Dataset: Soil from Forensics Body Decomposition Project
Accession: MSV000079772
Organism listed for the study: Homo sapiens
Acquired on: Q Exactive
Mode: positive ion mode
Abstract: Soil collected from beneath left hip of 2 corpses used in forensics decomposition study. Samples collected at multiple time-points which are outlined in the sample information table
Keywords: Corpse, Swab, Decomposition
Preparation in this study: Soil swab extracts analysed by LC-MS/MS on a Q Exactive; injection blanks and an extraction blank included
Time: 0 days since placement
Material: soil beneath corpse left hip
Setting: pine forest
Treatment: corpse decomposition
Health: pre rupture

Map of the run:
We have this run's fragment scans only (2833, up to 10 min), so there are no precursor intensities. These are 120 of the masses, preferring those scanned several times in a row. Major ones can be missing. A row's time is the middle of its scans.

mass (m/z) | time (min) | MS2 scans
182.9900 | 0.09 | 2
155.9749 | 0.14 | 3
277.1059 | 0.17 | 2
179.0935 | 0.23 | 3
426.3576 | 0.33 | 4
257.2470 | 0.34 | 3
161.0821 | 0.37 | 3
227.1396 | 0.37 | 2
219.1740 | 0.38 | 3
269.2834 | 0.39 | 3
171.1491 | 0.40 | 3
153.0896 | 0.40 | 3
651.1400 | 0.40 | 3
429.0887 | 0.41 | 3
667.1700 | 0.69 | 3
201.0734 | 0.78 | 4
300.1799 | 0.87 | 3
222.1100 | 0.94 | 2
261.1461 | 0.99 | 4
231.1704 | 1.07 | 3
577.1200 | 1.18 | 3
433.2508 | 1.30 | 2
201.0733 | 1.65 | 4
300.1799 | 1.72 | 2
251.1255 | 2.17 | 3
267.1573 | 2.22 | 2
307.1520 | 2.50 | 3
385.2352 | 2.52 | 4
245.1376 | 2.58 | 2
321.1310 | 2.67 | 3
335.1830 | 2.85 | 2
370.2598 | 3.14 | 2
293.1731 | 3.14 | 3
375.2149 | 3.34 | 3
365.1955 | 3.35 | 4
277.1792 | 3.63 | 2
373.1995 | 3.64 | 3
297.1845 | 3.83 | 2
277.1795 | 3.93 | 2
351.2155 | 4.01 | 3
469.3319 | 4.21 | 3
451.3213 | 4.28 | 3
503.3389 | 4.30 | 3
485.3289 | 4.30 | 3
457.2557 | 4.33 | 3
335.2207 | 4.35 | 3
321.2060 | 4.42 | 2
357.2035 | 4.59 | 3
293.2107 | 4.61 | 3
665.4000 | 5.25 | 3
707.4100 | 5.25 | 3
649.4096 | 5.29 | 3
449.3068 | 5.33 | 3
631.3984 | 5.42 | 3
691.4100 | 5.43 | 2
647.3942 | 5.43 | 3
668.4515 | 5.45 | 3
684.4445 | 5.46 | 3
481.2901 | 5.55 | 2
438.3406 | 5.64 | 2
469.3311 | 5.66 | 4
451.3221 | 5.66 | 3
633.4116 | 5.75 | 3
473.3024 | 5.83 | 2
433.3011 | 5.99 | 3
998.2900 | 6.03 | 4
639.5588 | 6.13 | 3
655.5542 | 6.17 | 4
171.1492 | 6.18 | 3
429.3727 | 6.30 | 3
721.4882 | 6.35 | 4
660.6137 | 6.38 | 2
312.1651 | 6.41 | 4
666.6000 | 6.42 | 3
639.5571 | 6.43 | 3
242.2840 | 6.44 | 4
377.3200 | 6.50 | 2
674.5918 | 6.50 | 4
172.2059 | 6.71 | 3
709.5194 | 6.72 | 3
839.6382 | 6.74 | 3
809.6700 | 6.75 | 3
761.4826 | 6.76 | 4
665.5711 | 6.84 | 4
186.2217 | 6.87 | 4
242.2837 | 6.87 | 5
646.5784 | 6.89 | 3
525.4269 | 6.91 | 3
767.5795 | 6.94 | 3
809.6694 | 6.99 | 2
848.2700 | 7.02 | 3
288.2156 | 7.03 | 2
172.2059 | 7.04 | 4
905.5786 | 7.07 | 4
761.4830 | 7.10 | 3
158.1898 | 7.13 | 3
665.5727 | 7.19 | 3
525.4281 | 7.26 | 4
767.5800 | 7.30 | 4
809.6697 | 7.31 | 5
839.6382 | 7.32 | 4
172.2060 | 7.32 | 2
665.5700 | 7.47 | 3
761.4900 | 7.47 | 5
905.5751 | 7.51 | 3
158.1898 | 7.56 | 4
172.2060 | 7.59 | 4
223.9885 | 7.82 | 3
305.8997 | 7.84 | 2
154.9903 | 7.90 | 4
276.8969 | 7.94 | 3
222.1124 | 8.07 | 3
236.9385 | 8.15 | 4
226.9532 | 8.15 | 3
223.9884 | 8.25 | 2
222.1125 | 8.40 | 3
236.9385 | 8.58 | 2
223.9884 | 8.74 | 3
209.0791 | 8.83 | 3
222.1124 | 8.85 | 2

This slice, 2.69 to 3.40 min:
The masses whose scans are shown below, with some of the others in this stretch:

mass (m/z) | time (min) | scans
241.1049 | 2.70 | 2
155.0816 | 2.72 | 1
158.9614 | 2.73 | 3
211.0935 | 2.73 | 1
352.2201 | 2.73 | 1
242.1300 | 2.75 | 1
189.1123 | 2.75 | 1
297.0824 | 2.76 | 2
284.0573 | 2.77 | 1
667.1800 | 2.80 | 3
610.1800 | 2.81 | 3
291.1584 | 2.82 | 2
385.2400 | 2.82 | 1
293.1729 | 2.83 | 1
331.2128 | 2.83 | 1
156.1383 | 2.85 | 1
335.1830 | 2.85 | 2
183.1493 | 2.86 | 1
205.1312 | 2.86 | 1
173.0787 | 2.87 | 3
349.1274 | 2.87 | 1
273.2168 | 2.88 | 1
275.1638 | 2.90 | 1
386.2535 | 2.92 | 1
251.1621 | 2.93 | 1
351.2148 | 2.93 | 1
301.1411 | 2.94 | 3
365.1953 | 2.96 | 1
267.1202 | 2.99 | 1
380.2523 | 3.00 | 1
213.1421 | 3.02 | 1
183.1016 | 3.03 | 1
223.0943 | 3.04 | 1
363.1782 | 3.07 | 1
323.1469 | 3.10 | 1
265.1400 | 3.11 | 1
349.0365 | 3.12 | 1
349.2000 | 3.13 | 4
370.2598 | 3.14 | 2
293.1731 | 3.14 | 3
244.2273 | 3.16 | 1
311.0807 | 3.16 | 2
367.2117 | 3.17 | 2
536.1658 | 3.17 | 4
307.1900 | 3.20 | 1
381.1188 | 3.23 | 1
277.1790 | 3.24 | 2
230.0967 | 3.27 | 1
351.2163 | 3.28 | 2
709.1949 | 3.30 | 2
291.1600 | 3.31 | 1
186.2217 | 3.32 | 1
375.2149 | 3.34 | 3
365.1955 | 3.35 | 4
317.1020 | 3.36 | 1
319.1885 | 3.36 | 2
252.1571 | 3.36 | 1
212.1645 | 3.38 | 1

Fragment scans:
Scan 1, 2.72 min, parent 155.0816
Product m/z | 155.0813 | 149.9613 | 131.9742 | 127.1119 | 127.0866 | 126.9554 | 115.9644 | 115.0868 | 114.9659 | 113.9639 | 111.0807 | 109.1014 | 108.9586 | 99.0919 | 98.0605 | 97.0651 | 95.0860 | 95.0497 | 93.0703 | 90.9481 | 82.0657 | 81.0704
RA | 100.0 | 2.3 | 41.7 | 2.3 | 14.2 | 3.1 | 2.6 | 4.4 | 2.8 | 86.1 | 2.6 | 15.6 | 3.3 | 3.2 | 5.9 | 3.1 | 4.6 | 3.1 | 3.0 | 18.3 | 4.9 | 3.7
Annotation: Best ion formula, uncertain: C7H11N2O2+. Much of the strong signal is not assigned to this ion.

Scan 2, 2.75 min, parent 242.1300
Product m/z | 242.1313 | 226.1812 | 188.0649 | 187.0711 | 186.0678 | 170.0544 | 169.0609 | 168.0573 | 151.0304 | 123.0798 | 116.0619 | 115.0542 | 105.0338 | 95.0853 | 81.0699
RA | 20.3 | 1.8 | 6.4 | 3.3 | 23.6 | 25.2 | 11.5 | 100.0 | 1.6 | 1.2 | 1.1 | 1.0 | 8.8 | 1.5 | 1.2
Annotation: Best structure, with high confidence: threo-Dihydrobupropion, CC(NC(C)(C)C)C(O)c1cccc(Cl)c1 (C13H20ClNO, [M+H]+). Estimated probability 0.96.
Chance of each structure for C13H20ClNO [M+H]+:
- 96% threo-Dihydrobupropion, CC(NC(C)(C)C)C(O)c1cccc(Cl)c1
- 4% not listed
Annotated peaks:
- m/z 242.1313 C13H21ClNO+ (precursor)
- m/z 186.0678 C9H13ClNO+ (piece *NC(C)C(O)c1cccc(Cl)c1)
- m/z 168.0573 C9H11ClN+
- m/z 105.0338 C7H5O+

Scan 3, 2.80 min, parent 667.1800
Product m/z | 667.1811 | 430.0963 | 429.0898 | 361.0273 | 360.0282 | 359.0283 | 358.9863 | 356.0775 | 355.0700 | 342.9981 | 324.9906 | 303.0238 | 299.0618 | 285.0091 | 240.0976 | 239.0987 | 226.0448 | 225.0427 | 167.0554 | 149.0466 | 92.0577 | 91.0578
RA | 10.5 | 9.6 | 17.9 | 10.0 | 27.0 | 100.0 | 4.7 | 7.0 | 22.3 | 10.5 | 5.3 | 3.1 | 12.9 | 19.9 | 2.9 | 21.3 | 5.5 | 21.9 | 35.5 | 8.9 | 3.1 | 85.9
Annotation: Likely siloxane background ion. Estimated probability 0.95.

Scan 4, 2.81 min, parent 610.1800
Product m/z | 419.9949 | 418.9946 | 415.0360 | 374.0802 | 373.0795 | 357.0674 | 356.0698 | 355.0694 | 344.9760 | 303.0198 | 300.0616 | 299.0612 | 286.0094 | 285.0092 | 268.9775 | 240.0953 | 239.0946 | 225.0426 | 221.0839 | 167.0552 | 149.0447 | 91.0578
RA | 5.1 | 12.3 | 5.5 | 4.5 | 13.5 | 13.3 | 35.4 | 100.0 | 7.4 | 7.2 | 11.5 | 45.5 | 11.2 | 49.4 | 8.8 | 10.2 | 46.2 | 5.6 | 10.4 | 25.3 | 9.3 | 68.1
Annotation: Likely siloxane background ion. Estimated probability 0.95.

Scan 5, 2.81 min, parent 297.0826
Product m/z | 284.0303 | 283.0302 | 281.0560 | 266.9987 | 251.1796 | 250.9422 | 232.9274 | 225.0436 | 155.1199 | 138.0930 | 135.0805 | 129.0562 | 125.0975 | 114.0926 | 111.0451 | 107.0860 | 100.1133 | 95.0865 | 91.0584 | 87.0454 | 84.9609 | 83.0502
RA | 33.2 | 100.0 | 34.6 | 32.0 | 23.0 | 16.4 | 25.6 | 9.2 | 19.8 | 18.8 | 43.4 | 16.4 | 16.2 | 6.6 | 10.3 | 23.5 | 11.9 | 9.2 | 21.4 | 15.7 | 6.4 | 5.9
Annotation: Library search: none. No confident formula.

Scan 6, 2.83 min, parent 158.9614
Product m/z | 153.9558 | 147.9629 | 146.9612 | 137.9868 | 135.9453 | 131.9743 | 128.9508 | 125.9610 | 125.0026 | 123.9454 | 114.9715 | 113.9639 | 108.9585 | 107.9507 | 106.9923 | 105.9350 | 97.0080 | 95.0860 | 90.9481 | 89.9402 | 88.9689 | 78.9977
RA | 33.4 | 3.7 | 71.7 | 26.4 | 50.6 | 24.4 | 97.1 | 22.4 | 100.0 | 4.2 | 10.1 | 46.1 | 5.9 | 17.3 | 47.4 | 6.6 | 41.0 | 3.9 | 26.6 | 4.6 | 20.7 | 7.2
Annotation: Likely salt cluster ion. Estimated probability 0.80.

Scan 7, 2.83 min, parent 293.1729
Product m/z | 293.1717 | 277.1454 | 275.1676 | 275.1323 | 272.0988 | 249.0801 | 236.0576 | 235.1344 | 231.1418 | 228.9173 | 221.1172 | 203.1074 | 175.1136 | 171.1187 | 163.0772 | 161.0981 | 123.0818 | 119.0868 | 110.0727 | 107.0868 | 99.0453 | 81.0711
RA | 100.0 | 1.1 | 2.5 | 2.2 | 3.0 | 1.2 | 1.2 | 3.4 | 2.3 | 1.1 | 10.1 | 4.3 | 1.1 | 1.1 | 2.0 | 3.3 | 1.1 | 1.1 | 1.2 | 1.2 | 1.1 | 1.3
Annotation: Best ion formula, uncertain: C15H26NaO4+. This scan alone may not settle the call.

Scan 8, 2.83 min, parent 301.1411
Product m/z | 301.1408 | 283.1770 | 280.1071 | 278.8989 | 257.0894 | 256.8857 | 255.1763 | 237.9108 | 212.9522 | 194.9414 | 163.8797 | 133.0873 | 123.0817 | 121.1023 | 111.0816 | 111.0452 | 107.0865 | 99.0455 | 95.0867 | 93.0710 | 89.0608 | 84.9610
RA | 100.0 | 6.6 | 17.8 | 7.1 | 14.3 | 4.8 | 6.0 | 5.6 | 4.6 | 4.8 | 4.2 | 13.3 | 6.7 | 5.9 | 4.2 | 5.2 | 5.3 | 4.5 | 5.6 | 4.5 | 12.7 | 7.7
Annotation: Best ion formula, uncertain: C16H22NaO4+.

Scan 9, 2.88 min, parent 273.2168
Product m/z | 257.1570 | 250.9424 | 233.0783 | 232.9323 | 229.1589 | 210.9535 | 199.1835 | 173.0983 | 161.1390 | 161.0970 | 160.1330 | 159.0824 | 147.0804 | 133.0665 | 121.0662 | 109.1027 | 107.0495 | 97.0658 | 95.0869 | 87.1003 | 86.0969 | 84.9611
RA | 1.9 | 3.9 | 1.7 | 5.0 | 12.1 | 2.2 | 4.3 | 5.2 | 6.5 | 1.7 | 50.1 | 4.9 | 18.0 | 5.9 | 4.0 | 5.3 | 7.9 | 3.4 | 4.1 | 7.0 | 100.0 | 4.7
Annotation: Ion C14H29N2O3+, likely [M+H]+ of C14H28N2O3; structure open. Estimated probability 0.92.
Annotated peaks:
- m/z 160.1330 C8H18NO2+
- m/z 147.0804 C10H11O+
- m/z 107.0495 C7H7O+
- m/z 86.0969 C5H12N+

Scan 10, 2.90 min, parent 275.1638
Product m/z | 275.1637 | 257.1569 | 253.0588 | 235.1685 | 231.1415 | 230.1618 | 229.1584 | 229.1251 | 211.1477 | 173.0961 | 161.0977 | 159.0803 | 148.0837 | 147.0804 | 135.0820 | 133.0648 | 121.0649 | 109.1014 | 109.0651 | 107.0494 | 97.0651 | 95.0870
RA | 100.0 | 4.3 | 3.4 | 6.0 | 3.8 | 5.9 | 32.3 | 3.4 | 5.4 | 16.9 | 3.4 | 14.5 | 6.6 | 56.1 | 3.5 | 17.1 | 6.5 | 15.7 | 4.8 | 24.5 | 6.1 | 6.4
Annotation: Ion formula C17H23O3+; adduct and structure open. Estimated probability 1.00. Likely class: Prenol lipids.
Annotated peaks:
- m/z 275.1637 C17H23O3+ (precursor)
- m/z 229.1584 C16H21O+
- m/z 211.1477 C16H19+
- m/z 173.0961 C12H13O+
- m/z 159.0803 C11H11O+
- m/z 147.0804 C10H11O+
- m/z 133.0648 C9H9O+
- m/z 121.0649 C8H9O+
- m/z 109.1014 C8H13+
- m/z 109.0651 C7H9O+
- m/z 107.0494 C7H7O+
- m/z 97.0651 C6H9O+

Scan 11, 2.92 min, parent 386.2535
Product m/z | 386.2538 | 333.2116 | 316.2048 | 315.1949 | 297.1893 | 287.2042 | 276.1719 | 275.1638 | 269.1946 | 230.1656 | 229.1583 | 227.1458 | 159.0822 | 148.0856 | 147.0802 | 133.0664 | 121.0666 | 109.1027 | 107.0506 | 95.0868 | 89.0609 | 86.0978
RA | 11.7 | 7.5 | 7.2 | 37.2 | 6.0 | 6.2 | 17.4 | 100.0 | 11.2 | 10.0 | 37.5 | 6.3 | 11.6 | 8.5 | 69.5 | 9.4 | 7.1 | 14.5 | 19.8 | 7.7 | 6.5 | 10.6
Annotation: Best ion formula, uncertain: C20H36NO6+. Another ion of the same compound would help confirm this. Estimated probability 0.71.
Annotated peaks:
- m/z 386.2538 C20H36NO6+ (precursor)
- m/z 315.1949 C20H27O3+
- m/z 276.1719 C17H24O3+•
- m/z 275.1638 C17H23O3+
- m/z 147.0802 C10H11O+

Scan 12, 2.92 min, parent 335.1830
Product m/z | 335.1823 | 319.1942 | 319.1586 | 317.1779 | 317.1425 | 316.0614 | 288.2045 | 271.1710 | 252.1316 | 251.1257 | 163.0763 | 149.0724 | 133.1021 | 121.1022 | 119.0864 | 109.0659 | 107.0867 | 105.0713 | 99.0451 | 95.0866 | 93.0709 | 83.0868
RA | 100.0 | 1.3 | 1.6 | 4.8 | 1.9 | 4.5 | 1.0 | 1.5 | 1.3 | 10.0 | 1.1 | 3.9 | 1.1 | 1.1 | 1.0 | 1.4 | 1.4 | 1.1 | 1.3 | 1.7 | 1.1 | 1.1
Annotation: [M+Na]+ of C17H28O5; best candidate, uncertain: Arteether, CCOC1OC2OC3(C)CCC4C(C)CCC(C1C)C24OO3.

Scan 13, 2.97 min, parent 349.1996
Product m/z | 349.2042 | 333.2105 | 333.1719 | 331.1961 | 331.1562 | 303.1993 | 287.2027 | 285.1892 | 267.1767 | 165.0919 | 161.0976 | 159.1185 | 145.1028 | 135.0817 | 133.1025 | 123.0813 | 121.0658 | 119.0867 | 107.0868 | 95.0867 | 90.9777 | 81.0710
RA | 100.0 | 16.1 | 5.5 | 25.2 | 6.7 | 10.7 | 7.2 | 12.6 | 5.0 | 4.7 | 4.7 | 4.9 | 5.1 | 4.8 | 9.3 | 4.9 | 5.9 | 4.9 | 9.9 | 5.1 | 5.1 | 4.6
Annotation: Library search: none. No confident formula. Fragments with one fitting formula: 165.0919 C10H13O2+, 123.0813 C8H11O+.

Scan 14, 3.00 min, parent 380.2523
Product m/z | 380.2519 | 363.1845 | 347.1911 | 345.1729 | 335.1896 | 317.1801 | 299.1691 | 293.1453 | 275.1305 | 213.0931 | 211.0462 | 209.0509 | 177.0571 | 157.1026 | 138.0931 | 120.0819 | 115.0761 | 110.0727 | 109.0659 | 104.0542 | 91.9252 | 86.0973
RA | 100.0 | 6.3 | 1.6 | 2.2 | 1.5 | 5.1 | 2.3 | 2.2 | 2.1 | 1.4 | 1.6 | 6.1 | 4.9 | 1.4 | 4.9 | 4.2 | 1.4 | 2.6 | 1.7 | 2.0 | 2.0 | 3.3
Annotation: Ion formula C18H35N3NaO4+; adduct and structure open. Another ion of the same compound would help confirm this.

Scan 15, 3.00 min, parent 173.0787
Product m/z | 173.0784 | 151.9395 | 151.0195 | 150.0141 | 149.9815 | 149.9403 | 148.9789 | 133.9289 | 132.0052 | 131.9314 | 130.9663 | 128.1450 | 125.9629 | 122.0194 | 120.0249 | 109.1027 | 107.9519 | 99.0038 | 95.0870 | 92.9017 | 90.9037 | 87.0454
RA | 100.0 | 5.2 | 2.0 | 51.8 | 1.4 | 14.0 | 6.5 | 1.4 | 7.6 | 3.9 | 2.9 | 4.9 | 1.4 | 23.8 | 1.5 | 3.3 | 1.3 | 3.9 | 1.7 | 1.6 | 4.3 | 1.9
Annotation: Best ion formula, uncertain: C6H14NaO4+. This spectrum alone may not be enough to confirm it.

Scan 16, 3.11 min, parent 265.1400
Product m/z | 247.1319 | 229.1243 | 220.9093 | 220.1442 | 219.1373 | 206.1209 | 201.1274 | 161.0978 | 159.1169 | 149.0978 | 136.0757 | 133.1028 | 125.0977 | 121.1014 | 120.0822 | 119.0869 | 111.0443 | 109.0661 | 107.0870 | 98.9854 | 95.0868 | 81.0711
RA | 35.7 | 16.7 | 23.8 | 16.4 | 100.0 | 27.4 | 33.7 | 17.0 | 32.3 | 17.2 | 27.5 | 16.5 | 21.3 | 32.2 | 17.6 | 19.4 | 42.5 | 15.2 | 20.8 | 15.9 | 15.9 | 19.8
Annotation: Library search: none. No confident formula. Fragments with one fitting formula: 111.0443 C6H7O2+.

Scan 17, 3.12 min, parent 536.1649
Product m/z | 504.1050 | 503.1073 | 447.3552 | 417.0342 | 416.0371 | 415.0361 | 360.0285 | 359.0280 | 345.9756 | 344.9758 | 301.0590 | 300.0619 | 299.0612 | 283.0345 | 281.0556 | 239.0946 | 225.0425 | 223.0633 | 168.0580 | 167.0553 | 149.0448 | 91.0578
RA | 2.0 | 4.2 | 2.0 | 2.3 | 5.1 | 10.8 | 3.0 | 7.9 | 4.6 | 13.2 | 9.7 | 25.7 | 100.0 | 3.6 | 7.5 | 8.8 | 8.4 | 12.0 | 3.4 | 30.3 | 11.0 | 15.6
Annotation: Likely siloxane background ion. Estimated probability 0.95.

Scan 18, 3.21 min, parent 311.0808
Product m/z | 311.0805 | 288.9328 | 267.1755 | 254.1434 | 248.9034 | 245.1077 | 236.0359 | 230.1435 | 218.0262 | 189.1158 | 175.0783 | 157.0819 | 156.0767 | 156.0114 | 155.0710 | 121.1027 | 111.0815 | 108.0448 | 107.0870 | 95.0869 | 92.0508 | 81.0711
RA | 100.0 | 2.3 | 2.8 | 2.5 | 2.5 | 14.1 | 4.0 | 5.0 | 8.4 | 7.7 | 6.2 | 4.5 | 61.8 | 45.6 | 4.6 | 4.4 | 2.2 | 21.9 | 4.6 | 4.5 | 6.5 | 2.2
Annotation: [M+H]+ of C12H14N4O4S, probably Sulfadimethoxine, COc1cc(NS(=O)(=O)c2ccc(N)cc2)nc(OC)n1. Estimated probability 0.75. Likely class: Benzene and substituted derivatives.
Chance of each structure for C12H14N4O4S [M+H]+:
- 75% Sulfadimethoxine, COc1cc(NS(=O)(=O)c2ccc(N)cc2)nc(OC)n1
- 9% sulphamoprine, COc1cc(OC)nc(NS(=O)(=O)c2ccc(N)cc2)n1
- 5% Sulfadoxine, COc1ncnc(NS(=O)(=O)c2ccc(N)cc2)c1OC
- 11% not listed
Annotated peaks:
- m/z 311.0805 C12H15N4O4S+ (precursor)
- m/z 218.0262 C11H8NO2S+
- m/z 156.0767 C6H10N3O2+ (piece *Nc1cc(OC)nc(OC)n1)
- m/z 156.0114 C6H6NO2S+ (piece *S(=O)(=O)c1ccc(N)cc1)
- m/z 155.0710 C8H11O3+
- m/z 108.0448 C6H6NO+

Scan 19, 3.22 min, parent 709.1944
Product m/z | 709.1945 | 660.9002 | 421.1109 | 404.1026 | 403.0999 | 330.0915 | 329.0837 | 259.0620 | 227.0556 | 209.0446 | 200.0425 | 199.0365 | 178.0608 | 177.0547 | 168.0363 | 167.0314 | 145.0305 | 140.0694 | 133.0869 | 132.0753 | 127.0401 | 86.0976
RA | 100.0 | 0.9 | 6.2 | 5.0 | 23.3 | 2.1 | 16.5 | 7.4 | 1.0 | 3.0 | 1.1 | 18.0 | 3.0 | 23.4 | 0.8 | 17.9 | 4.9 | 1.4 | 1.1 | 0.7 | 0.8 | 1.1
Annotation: Ion C30H38NaO18+, likely [M+Na]+ of C30H38O18; structure open. Estimated probability 0.96. Likely class: Carboxylic acids and derivatives.
Chance of each structure for C30H38O18 [M+Na]+:
- 15% COc1cc(C=CC(=O)OCC2OC(COC(C)=O)(OC3OC(COC(C)=O)C(OC(C)=O)C(OC(C)=O)C3O)C(O)C2O)ccc1O (in silico)
- 5% COc1cc(C=CC(=O)OC2C(O)C(CO)OC2(COC(C)=O)OC2OC(COC(C)=O)C(O)C(OC(C)=O)C2OC(C)=O)ccc1O
- 5% COc1cc(C=CC(=O)OCC2OC(COC(C)=O)(OC3OC(COC(C)=O)C(OC(C)=O)C(O)C3OC(C)=O)C(O)C2O)ccc1O
- 75% not listed
Annotated peaks:
- m/z 709.1945 C30H38NaO18+ (precursor)
- m/z 403.0999 C18H20NaO9+
- m/z 329.0837 C12H18NaO9+
- m/z 227.0556 C10H11O6+
- m/z 209.0446 C10H9O5+
- m/z 199.0365 C10H8NaO3+
- m/z 177.0547 C10H9O3+
- m/z 167.0314 C6H8NaO4+

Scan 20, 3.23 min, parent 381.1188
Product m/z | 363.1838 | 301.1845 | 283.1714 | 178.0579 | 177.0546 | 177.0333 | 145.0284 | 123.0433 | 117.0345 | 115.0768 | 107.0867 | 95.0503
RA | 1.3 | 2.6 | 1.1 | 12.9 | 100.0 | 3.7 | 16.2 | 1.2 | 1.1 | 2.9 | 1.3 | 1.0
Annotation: Ion formula C18H21O9+; adduct and structure open. Estimated probability 0.96.
Annotated peaks:
- m/z 177.0546 C10H9O3+
- m/z 145.0284 C9H5O2+

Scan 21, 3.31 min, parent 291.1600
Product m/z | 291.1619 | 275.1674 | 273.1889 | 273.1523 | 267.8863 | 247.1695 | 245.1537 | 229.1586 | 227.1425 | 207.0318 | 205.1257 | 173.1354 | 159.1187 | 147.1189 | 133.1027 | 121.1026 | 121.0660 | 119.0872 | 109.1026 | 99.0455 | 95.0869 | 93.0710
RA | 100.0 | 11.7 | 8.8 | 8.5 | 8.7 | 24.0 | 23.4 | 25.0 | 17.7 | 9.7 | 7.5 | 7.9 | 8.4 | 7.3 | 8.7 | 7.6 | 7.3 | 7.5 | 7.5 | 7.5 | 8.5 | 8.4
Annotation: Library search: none. No confident formula. Mass differences fit CO2 to 247.1695, CH2O2 to 245.1537, C5H8O4 to 159.1187.

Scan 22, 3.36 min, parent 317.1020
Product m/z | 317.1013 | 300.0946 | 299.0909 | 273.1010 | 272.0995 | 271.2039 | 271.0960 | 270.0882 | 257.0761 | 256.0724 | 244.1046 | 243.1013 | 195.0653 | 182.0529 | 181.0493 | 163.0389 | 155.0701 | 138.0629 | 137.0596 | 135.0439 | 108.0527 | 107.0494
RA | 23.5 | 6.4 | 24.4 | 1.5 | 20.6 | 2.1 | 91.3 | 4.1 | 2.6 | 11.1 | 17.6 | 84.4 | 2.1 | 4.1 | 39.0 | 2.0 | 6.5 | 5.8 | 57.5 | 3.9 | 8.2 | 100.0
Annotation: Ion C17H17O6+, likely [M+H]+ of C17H16O6; structure open. Estimated probability 1.00.
Chance of each structure for C17H16O6 [M+H]+:
- 6% 6-Methyl-7-O-methylaromadendrin, COc1cc2c(c(O)c1C)C(=O)C(O)C(c1ccc(O)cc1)O2
- 5% COc1cc(OC)c2c(c1)OC(O)(Cc1ccc(O)cc1)C2=O (in silico)
- 3% UNII-2NV2ISC8M2, COc1cc(OC)c2c(c1)OC(c1ccc(O)cc1)C(O)C2=O
- 86% not listed
Annotated peaks:
- m/z 317.1013 C17H17O6+ (precursor)
- m/z 299.0909 C17H15O5+
- m/z 271.0960 C16H15O4+
- m/z 256.0724 C15H12O4+•
- m/z 243.1013 C15H15O3+
- m/z 181.0493 C9H9O4+
- m/z 155.0701 C8H11O3+
- m/z 137.0596 C8H9O2+
- m/z 107.0494 C7H7O+

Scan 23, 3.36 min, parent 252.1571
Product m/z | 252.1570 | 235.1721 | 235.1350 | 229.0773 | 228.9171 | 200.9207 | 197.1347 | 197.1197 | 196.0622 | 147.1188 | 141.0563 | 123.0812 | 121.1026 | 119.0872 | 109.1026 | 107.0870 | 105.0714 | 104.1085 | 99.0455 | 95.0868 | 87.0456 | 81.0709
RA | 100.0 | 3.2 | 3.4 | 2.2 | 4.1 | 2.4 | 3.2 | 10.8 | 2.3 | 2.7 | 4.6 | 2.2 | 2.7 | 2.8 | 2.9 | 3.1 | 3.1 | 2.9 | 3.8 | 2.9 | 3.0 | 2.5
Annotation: Ion formula C12H23NNaO3+; adduct and structure open. Another ion of the same compound would help confirm this.

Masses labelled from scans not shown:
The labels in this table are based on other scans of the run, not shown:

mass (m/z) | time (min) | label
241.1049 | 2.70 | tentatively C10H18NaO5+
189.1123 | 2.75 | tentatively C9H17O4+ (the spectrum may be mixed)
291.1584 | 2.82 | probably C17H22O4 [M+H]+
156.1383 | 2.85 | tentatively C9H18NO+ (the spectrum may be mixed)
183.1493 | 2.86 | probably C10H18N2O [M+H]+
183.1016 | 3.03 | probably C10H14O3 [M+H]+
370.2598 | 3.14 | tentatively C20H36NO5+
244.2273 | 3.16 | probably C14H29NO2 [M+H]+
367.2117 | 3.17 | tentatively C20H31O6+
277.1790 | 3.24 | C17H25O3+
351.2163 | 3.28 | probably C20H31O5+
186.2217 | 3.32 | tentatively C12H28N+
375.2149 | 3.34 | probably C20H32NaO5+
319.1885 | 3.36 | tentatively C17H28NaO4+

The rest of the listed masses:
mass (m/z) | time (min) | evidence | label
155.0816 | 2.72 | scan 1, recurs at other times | tentatively C7H11N2O2+ (the spectrum may be mixed) (perhaps background, or a peak's tail)
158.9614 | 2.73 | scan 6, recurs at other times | probably a salt cluster ion (perhaps background, or a peak's tail)
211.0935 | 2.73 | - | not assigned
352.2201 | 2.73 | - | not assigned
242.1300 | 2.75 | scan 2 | threo-Dihydrobupropion, C13H20ClNO [M+H]+
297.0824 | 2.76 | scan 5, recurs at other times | not assigned (perhaps background, or a peak's tail)
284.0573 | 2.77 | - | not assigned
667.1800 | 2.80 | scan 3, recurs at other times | probably a siloxane background ion (perhaps background, or a peak's tail)
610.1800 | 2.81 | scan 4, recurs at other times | probably a siloxane background ion (perhaps background, or a peak's tail)
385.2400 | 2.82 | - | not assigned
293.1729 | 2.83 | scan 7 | tentatively C15H26NaO4+
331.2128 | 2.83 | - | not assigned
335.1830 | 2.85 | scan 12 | tentatively Arteether, C17H28O5 [M+Na]+
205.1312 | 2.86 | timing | probably [M+Na]+ of the molecule that gives 183.1493 (C10H18N2O)
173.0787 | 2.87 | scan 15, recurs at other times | tentatively C6H14NaO4+ (perhaps background, or a peak's tail)
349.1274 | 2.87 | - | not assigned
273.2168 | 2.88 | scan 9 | probably C14H28N2O3 [M+H]+
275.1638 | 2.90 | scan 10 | C17H23O3+
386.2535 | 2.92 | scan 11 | tentatively C20H36NO6+
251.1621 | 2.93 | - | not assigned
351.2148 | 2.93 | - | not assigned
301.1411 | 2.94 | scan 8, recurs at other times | tentatively C16H22NaO4+ (perhaps background, or a peak's tail)
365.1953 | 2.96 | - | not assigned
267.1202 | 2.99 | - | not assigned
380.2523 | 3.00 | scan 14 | probably C18H35N3NaO4+
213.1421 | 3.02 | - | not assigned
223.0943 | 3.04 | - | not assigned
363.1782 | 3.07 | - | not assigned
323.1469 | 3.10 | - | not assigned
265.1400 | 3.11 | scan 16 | not assigned
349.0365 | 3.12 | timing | probably [M+K]+ of the molecule that gives 311.0807 (likely Sulfadimethoxine), often an added standard
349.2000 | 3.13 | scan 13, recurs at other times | not assigned (perhaps background, or a peak's tail)
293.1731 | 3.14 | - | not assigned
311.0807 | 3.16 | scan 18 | likely Sulfadimethoxine, C12H14N4O4S [M+H]+, often an added standard
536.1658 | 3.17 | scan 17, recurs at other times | probably a siloxane background ion (perhaps background, or a peak's tail)
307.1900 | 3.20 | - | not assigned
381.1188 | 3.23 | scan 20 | C18H21O9+
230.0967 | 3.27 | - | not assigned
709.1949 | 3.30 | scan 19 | probably C30H38O18 [M+Na]+
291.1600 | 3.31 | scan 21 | not assigned
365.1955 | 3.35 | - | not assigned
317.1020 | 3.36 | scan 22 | probably C17H16O6 [M+H]+
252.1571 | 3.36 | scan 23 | probably C12H23NNaO3+
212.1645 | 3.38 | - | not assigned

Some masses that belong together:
- At 2.86 min, 2 masses probably come from one molecule, C10H18N2O: 183.1493 [M+H]+ and 205.1312 [M+Na]+.
- At 3.16 min, 2 masses probably come from one molecule, likely Sulfadimethoxine (C12H14N4O4S), often an added standard: 311.0807 [M+H]+ and 349.0365 [M+K]+.